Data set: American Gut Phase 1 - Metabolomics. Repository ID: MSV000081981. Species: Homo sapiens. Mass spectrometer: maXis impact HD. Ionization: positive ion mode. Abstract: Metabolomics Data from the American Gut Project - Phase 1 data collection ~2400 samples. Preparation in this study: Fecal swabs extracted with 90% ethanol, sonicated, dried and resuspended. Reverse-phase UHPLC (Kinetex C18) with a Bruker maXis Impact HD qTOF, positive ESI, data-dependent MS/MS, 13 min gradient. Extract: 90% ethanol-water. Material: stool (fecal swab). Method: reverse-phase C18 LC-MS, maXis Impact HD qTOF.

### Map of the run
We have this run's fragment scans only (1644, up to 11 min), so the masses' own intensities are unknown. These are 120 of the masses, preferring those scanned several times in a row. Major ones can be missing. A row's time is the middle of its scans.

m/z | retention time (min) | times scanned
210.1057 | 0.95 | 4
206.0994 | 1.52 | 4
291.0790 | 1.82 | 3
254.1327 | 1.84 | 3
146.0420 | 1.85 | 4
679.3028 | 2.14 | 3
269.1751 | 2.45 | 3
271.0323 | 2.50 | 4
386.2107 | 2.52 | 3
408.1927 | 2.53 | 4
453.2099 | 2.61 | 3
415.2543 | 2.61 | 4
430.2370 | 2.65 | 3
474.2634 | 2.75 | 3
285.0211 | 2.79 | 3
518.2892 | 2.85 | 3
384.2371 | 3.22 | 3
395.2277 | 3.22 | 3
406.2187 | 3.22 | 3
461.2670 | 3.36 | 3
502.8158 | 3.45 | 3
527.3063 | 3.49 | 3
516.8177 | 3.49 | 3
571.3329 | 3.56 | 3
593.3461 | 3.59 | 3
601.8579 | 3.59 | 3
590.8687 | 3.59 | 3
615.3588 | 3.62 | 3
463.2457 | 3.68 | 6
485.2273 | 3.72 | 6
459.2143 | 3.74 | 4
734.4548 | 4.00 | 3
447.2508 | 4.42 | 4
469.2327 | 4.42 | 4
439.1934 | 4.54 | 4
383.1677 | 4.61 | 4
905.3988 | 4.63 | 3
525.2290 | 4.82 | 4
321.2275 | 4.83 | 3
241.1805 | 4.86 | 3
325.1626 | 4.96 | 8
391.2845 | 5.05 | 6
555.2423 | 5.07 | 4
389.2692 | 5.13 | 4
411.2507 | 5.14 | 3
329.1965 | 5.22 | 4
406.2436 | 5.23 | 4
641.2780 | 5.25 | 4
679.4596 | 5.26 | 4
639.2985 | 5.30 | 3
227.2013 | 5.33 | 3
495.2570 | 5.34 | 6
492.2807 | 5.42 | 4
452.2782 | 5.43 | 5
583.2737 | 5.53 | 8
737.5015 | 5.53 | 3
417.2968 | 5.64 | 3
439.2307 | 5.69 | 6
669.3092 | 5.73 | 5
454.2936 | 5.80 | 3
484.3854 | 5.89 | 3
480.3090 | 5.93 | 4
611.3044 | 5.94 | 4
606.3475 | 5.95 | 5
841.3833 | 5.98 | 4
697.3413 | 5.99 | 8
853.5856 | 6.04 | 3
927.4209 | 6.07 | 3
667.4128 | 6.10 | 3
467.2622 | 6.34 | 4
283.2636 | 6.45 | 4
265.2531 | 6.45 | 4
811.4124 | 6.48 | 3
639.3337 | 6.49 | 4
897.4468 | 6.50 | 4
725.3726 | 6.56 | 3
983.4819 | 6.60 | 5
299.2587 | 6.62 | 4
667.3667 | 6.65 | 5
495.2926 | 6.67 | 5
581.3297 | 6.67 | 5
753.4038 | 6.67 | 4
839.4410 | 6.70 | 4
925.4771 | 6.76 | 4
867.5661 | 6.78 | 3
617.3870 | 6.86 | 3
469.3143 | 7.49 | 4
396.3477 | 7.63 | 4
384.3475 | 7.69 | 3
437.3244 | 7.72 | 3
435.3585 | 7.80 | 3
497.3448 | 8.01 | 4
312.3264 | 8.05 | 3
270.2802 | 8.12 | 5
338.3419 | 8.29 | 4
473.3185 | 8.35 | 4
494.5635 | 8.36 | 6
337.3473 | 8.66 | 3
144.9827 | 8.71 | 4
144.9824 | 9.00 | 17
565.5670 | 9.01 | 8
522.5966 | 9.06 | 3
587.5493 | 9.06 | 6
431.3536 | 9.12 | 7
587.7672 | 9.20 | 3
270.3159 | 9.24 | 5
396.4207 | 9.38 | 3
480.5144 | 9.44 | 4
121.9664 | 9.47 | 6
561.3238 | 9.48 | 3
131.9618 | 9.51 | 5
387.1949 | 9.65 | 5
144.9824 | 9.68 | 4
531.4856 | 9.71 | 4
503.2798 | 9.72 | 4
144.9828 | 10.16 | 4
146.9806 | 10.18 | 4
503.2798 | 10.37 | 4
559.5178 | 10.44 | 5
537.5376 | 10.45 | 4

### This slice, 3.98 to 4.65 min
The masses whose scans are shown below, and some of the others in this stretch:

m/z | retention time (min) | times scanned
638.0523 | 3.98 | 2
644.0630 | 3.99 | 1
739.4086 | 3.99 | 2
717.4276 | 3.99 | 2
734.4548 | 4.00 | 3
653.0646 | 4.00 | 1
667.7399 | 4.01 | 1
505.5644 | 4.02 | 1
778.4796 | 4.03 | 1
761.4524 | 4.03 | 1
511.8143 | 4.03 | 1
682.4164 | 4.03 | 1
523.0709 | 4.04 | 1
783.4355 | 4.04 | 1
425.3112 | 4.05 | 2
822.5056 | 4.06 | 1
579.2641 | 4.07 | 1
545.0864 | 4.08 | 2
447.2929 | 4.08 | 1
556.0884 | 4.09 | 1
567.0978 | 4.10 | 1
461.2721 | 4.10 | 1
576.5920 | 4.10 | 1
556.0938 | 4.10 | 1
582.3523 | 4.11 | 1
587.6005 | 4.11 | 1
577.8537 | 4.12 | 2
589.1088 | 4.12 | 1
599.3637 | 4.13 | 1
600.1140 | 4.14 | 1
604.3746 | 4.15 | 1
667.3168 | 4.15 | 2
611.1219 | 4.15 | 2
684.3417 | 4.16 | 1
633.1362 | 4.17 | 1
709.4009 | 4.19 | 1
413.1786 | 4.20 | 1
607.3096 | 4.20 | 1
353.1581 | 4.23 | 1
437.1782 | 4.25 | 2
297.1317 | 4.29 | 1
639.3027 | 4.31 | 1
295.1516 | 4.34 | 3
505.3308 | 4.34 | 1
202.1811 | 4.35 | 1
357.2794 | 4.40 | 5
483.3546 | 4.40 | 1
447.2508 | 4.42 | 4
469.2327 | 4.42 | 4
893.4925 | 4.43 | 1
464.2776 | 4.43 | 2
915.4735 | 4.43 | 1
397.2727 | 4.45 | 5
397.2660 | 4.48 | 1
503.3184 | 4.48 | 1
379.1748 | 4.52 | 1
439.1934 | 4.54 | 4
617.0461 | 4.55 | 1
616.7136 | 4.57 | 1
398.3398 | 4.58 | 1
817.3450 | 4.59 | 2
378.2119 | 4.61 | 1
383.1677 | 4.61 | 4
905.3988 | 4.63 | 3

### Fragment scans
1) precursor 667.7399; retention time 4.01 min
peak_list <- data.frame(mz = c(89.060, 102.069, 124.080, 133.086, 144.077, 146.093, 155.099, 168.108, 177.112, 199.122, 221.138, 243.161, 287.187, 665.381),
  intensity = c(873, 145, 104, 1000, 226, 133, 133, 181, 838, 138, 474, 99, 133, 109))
Fragments with one fitting formula: 89.060 C4H9O2+.

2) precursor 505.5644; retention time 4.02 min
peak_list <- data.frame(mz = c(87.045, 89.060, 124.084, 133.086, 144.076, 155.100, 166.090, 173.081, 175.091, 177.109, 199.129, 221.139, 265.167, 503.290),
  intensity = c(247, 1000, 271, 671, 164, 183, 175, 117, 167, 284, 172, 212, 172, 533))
Fragments with one fitting formula: 144.076 C5H10N3O2+, 89.060 C4H9O2+, 87.045 C4H7O2+.

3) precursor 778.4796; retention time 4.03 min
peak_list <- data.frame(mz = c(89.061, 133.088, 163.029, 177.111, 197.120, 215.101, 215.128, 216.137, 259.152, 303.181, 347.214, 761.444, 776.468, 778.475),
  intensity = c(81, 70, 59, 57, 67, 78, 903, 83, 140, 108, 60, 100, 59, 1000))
Ion C35H72NO17+, likely [M+NH4]+ of C35H68O17; structure open. A better scan would help confirm this.
Ranked candidates for C35H68O17 [M+NH4]+:
- O=C(O)CCCCCCCC(=O)OCCOCCOCCOCCOCCOCCOCCOCCOCCOCCOCCOCCOCCO (in silico) 16%
- other 84%
Peak assignments:
- 215.128 C11H19O4+
- 216.137 C14H18NO+
- 259.152 C13H23O5+
- 303.181 C15H27O6+

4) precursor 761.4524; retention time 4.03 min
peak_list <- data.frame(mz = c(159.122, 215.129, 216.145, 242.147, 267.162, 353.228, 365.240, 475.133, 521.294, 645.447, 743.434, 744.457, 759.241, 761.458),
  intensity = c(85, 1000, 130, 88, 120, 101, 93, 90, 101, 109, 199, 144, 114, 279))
Comes out with scan 3, and together they fit one molecule, C35H68O17, as [M+NH4]+ there and [M+H]+ here. That would make the ion C35H69O17+.

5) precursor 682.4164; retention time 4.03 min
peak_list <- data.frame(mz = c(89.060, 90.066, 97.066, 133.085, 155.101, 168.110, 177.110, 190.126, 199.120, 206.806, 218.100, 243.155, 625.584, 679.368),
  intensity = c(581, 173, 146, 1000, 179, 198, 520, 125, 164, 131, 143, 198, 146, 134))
Tentative composition C36H60NO11+. A better scan would help confirm this.

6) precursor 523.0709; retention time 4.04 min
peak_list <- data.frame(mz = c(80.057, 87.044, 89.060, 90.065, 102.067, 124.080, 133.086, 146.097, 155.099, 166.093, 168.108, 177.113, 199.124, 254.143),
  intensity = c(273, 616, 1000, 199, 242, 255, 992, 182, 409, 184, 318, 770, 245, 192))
Fragments with one fitting formula: 146.097 C10H12N+, 89.060 C4H9O2+, 87.044 C4H7O2+.

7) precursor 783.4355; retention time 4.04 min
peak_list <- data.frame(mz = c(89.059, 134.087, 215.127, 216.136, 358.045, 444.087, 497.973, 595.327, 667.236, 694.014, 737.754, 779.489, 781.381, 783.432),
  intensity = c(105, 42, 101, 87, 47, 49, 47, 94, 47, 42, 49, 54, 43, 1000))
Elutes with scan 3, and together they fit one molecule, C35H68O17, as [M+NH4]+ there and [M+Na]+ here. The ion is then C35H68NaO17+.

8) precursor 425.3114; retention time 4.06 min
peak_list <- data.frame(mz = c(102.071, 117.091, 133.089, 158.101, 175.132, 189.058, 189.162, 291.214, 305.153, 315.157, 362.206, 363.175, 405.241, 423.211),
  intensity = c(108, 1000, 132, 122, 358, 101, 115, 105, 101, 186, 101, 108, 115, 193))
[M+H]+ of C21H44O8; best candidate, uncertain: PPG (7), CC(O)COC(C)COC(C)COC(C)COC(C)COC(C)COC(C)CO.

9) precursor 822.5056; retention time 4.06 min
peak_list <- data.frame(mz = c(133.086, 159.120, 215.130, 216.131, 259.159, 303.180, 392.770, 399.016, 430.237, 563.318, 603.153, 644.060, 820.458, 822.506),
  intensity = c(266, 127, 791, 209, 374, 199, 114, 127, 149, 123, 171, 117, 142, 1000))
Ion formula C37H76NO18+; adduct and structure open. A better scan would help confirm this.

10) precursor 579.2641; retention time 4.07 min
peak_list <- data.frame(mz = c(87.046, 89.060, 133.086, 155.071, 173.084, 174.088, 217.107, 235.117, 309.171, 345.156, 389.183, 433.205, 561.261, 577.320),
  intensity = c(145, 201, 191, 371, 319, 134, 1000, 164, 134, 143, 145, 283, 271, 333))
Tentative composition C26H43O14+. A better scan would help confirm this.
Ranked candidates for C26H42O14 [M+H]+:
- O=C(O)CCCCC(=O)OCCOCCOC(=O)CCCCC(=O)OCCOCCOC(=O)CCCCC(=O)O (in silico) 11%
- other 89%
Peak assignments:
- 89.060 C4H9O2+
- 217.107 C10H17O5+
- 235.117 C10H19O6+
- 345.156 C16H25O8+
- 433.205 C20H33O10+

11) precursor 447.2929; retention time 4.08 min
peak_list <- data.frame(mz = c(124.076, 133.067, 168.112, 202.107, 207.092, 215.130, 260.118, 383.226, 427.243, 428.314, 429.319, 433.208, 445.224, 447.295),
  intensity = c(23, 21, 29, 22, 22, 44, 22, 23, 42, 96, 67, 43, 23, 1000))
Appears at about the same time as scan 8, and the two masses fit one molecule, C21H44O8, as [M+H]+ there and [M+Na]+ here. The ion is then C21H44NaO8+.

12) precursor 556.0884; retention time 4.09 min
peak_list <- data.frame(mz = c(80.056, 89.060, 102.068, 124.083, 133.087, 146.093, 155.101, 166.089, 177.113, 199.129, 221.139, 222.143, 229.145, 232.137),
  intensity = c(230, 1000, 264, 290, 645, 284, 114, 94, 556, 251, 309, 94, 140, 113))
Fragments with one fitting formula: 89.060 C4H9O2+.

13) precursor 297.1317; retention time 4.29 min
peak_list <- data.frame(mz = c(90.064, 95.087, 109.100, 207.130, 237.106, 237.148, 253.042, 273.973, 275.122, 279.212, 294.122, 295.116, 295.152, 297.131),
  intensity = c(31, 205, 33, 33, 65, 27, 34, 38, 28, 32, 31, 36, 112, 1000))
Ion formula C13H22NaO6+; adduct and structure open. A better scan would help confirm this.

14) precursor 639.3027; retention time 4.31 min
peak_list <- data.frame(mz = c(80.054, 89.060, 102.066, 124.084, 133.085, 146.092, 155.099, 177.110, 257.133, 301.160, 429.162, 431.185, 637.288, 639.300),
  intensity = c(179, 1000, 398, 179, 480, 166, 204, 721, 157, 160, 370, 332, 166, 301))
Fragments with one fitting formula: 89.060 C4H9O2+.

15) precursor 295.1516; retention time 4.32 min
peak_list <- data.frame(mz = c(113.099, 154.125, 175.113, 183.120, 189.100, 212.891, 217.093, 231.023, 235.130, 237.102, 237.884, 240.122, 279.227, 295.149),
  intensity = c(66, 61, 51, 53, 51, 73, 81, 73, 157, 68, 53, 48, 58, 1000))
Tentative composition C14H24NaO5+. A better scan would help confirm this.

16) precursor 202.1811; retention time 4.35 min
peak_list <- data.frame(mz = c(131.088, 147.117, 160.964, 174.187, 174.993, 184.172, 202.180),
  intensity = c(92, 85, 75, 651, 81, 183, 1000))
Ion formula C11H24NO2+; adduct and structure open. A better scan would help confirm this.

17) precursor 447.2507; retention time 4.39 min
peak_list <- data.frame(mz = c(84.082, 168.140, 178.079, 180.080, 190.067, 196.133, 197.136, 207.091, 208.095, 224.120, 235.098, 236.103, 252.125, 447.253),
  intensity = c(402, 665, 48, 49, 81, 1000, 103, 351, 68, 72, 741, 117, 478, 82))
[M+H]+ of C25H30N6O2, probably CCCCC(=O)NC1(C(=O)NCc2ccc(-c3ccccc3-c3nn[nH]n3)cc2)CCCC1. Class: Benzene and substituted derivatives.
Ranked candidates for C25H30N6O2 [M+H]+:
- CCCCC(=O)NC1(C(=O)NCc2ccc(-c3ccccc3-c3nn[nH]n3)cc2)CCCC1 74%
- other 26%
Peak assignments:
- 84.082 C5H10N+
- 180.080 C13H10N+
- 196.133 C11H18NO2+
- 207.091 C14H11N2+
- 235.098 C14H11N4+
- 252.125 C14H14N5+
- 447.253 precursor

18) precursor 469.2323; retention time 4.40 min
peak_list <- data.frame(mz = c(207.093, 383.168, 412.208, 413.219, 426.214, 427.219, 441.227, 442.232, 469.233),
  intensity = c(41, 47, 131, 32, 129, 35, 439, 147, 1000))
Elutes with scan 17, and the two masses fit one molecule, C25H30N6O2, as [M+H]+ there and [M+Na]+ here. So this ion is probably C25H30N6NaO2+.

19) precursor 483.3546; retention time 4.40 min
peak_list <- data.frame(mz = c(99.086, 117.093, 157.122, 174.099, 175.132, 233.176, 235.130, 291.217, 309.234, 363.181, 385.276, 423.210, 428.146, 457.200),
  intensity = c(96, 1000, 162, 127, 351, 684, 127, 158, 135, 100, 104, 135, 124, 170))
Tentative composition C24H51O9+. Much of the strong signal is not assigned to this ion.

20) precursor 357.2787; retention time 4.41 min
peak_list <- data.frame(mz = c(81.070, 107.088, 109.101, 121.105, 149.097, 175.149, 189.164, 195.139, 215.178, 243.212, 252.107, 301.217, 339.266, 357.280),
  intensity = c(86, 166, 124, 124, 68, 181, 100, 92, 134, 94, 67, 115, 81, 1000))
Ion formula C24H37O2+; adduct and structure open.

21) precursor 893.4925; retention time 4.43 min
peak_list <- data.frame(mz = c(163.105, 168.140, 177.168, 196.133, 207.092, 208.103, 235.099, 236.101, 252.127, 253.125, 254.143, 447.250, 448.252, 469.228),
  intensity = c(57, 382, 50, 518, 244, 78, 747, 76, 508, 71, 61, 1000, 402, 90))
Comes out with scan 17, and together they fit one molecule, C25H30N6O2, as [M+H]+ there and [2M+H]+ here. [2M+H]+ of C25H30N6O2; best candidate, uncertain: CCCCC(=O)NC1(C(=O)NCc2ccc(-c3ccccc3-c3nn[nH]n3)cc2)CCCC1. Another ion of the same compound would help confirm this.
Peak assignments:
- 196.133 C11H18NO2+
- 207.092 C14H11N2+
- 208.103 C5H14N5O4+
- 235.099 C16H13NO+•

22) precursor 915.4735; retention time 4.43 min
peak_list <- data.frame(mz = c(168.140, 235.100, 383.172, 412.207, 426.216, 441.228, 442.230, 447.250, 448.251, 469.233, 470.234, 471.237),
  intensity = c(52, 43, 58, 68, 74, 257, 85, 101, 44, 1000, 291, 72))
Comes out with scan 17, and the two masses fit one molecule, C25H30N6O2, as [M+H]+ there and [2M+Na]+ here. [2M+Na]+ of C25H30N6O2; best candidate, uncertain: CCCCC(=O)NC1(C(=O)NCc2ccc(-c3ccccc3-c3nn[nH]n3)cc2)CCCC1. Another ion of the same compound would help confirm this.

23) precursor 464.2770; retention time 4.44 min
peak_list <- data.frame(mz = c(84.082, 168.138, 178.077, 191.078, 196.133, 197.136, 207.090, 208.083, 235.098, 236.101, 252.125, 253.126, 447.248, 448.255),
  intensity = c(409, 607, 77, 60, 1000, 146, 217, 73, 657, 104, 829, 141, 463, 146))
Appears at about the same time as scan 17, and the two masses fit one molecule, C25H30N6O2, as [M+H]+ there and [M+NH4]+ here. [M+NH4]+ of C25H30N6O2, probably CCCCC(=O)NC1(C(=O)NCc2ccc(-c3ccccc3-c3nn[nH]n3)cc2)CCCC1. Class: Benzene and substituted derivatives.
Ranked candidates for C25H30N6O2 [M+NH4]+:
- CCCCC(=O)NC1(C(=O)NCc2ccc(-c3ccccc3-c3nn[nH]n3)cc2)CCCC1 72%
- other 28%
Peak assignments:
- 168.138 C10H18NO+
- 196.133 C11H18NO2+
- 207.090 C14H11N2+
- 208.083 C8H10N5O2+
- 235.098 C14H11N4+
- 447.248 C25H31N6O2+
- 448.255 C25H32N6O2+•

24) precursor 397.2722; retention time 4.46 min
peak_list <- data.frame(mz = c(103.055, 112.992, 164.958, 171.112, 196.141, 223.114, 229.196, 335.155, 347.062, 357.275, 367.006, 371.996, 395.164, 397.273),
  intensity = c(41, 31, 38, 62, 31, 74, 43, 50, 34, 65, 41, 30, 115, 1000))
Tentative composition C26H37O3+. A better scan would help confirm this.

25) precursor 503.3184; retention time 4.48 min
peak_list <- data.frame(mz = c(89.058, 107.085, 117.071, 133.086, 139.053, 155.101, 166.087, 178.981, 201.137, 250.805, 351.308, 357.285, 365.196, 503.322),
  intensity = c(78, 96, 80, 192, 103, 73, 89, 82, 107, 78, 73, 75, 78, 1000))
Fragments with one fitting formula: 166.087 C9H12NO2+, 107.085 C8H11+.

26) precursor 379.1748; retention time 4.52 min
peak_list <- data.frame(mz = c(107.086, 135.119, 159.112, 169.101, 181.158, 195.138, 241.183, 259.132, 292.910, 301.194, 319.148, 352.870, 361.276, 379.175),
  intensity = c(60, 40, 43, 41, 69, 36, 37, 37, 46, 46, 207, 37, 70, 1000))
Tentative composition C20H27O7+. A better scan would help confirm this.

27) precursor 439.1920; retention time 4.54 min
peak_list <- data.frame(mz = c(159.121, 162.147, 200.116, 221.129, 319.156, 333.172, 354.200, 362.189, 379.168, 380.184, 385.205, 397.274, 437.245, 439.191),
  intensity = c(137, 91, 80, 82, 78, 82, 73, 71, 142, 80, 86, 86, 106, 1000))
Tentative composition C20H32NaO9+. A better scan would help confirm this.

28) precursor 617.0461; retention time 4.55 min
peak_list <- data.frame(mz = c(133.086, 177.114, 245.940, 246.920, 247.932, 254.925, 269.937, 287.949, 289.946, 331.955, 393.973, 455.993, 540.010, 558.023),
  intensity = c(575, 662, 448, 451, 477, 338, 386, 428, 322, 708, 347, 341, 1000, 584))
Likely inorganic or metal-containing ion.

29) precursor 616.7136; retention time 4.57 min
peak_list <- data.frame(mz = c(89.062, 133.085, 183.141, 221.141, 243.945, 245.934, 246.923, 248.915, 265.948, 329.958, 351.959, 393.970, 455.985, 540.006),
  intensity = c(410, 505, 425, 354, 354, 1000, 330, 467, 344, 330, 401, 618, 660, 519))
Likely inorganic or metal-containing ion.

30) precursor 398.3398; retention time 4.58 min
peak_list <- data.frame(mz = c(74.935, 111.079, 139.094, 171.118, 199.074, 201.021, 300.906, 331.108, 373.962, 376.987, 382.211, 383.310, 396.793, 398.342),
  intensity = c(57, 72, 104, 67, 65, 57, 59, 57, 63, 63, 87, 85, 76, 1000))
Tentative composition C27H44NO+. A better scan would help confirm this.

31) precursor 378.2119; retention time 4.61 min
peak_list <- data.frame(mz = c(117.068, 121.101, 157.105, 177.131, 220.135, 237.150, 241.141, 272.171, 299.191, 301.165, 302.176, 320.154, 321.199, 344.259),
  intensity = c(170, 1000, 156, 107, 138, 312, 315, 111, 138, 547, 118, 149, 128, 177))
Ion formula C17H32NO8+; adduct and structure open. A better scan would help confirm this.

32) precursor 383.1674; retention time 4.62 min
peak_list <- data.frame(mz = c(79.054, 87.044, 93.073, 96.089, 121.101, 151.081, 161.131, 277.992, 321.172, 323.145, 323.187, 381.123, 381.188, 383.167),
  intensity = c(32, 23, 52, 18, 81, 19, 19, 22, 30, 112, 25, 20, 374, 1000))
Tentative composition C17H28NaO8+.

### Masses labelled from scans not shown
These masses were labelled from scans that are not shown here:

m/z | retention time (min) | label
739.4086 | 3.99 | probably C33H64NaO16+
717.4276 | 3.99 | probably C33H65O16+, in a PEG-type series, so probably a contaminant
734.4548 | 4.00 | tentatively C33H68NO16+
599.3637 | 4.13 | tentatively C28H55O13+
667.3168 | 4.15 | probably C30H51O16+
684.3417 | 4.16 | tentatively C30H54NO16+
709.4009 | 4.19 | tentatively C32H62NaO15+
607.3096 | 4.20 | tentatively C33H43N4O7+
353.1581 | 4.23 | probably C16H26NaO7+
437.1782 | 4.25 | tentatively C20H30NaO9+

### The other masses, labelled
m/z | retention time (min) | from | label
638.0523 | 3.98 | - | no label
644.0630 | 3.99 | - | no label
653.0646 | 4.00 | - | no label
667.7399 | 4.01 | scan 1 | no label
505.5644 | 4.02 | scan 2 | no label
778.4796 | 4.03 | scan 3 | probably C35H68O17 [M+NH4]+
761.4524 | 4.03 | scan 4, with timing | probably [M+H]+ of the molecule that gives 778.4796 (C35H68O17)
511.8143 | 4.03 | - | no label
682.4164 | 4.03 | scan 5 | tentatively C36H60NO11+
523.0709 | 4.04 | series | probably an ethoxylated polymer, one of a series 44.026 Da apart in neutral mass
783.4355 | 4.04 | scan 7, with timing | probably [M+Na]+ of the molecule that gives 778.4796 (C35H68O17)
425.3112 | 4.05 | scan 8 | tentatively PPG (7), C21H44O8 [M+H]+, usually a lab contaminant
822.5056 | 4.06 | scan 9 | probably C37H76NO18+
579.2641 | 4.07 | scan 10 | tentatively C26H43O14+
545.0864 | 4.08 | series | probably an ethoxylated polymer, one of a series 44.026 Da apart in neutral mass
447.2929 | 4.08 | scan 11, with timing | probably [M+Na]+ of the molecule that gives 425.3112 (tentatively PPG (7)), usually a lab contaminant
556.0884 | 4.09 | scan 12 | no label
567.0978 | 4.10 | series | probably an ethoxylated polymer, one of a series 44.026 Da apart in neutral mass
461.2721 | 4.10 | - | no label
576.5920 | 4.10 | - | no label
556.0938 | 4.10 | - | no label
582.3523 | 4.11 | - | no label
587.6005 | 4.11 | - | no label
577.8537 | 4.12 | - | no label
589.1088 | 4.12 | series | probably an ethoxylated polymer, one of a series 44.026 Da apart in neutral mass
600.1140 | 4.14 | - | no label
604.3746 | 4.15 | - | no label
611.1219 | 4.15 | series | probably an ethoxylated polymer, one of a series 44.026 Da apart in neutral mass
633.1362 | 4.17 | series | probably an ethoxylated polymer, one of a series 44.026 Da apart in neutral mass
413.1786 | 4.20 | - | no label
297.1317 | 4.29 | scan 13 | probably C13H22NaO6+
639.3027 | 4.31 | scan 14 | no label
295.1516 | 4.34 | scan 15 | tentatively C14H24NaO5+
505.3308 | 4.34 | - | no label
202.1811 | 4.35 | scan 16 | probably C11H24NO2+
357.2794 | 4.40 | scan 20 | probably C24H37O2+
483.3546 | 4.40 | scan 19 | tentatively C24H51O9+ (the spectrum may be mixed)
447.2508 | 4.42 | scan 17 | likely CCCCC(=O)NC1(C(=O)NCc2ccc(-c3ccccc3-c3nn[nH]n3)cc2)CCCC1, C25H30N6O2 [M+H]+
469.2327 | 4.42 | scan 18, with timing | probably [M+Na]+ of the molecule that gives 447.2508 (C25H30N6O2)
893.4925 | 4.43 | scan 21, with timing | probably [2M+H]+ of the molecule that gives 447.2508 (C25H30N6O2)
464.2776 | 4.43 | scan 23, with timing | probably [M+NH4]+ of the molecule that gives 447.2508 (C25H30N6O2)
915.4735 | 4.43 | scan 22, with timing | probably [2M+Na]+ of the molecule that gives 447.2508 (C25H30N6O2)
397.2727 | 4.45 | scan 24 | tentatively C26H37O3+
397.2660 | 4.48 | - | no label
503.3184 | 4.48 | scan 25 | no label
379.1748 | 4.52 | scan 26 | tentatively C20H27O7+
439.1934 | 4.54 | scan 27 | tentatively C20H32NaO9+
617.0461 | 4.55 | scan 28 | probably an inorganic or metal-containing ion
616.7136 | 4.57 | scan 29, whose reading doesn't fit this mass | no label
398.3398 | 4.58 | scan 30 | tentatively C27H44NO+
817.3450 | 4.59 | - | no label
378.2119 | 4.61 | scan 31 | probably C17H32NO8+
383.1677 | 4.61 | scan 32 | tentatively C17H28NaO8+
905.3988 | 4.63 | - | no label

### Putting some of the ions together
- At 4.03 min, 3 masses probably come from one molecule, C35H68O17: 778.4796 [M+NH4]+, 761.4524 [M+H]+ and 783.4355 [M+Na]+.
- At 4.05 min, 2 masses probably come from one molecule, tentatively PPG (7) (C21H44O8), usually a lab contaminant: 425.3112 [M+H]+ and 447.2929 [M+Na]+.
- At 4.42 min, 5 masses probably come from one molecule, likely CCCCC(=O)NC1(C(=O)NCc2ccc(-c3ccccc3-c3nn[nH]n3)cc2)CCCC1 (C25H30N6O2): 447.2508 [M+H]+, 469.2327 [M+Na]+, 464.2776 [M+NH4]+, 893.4925 [2M+H]+ and 915.4735 [2M+Na]+.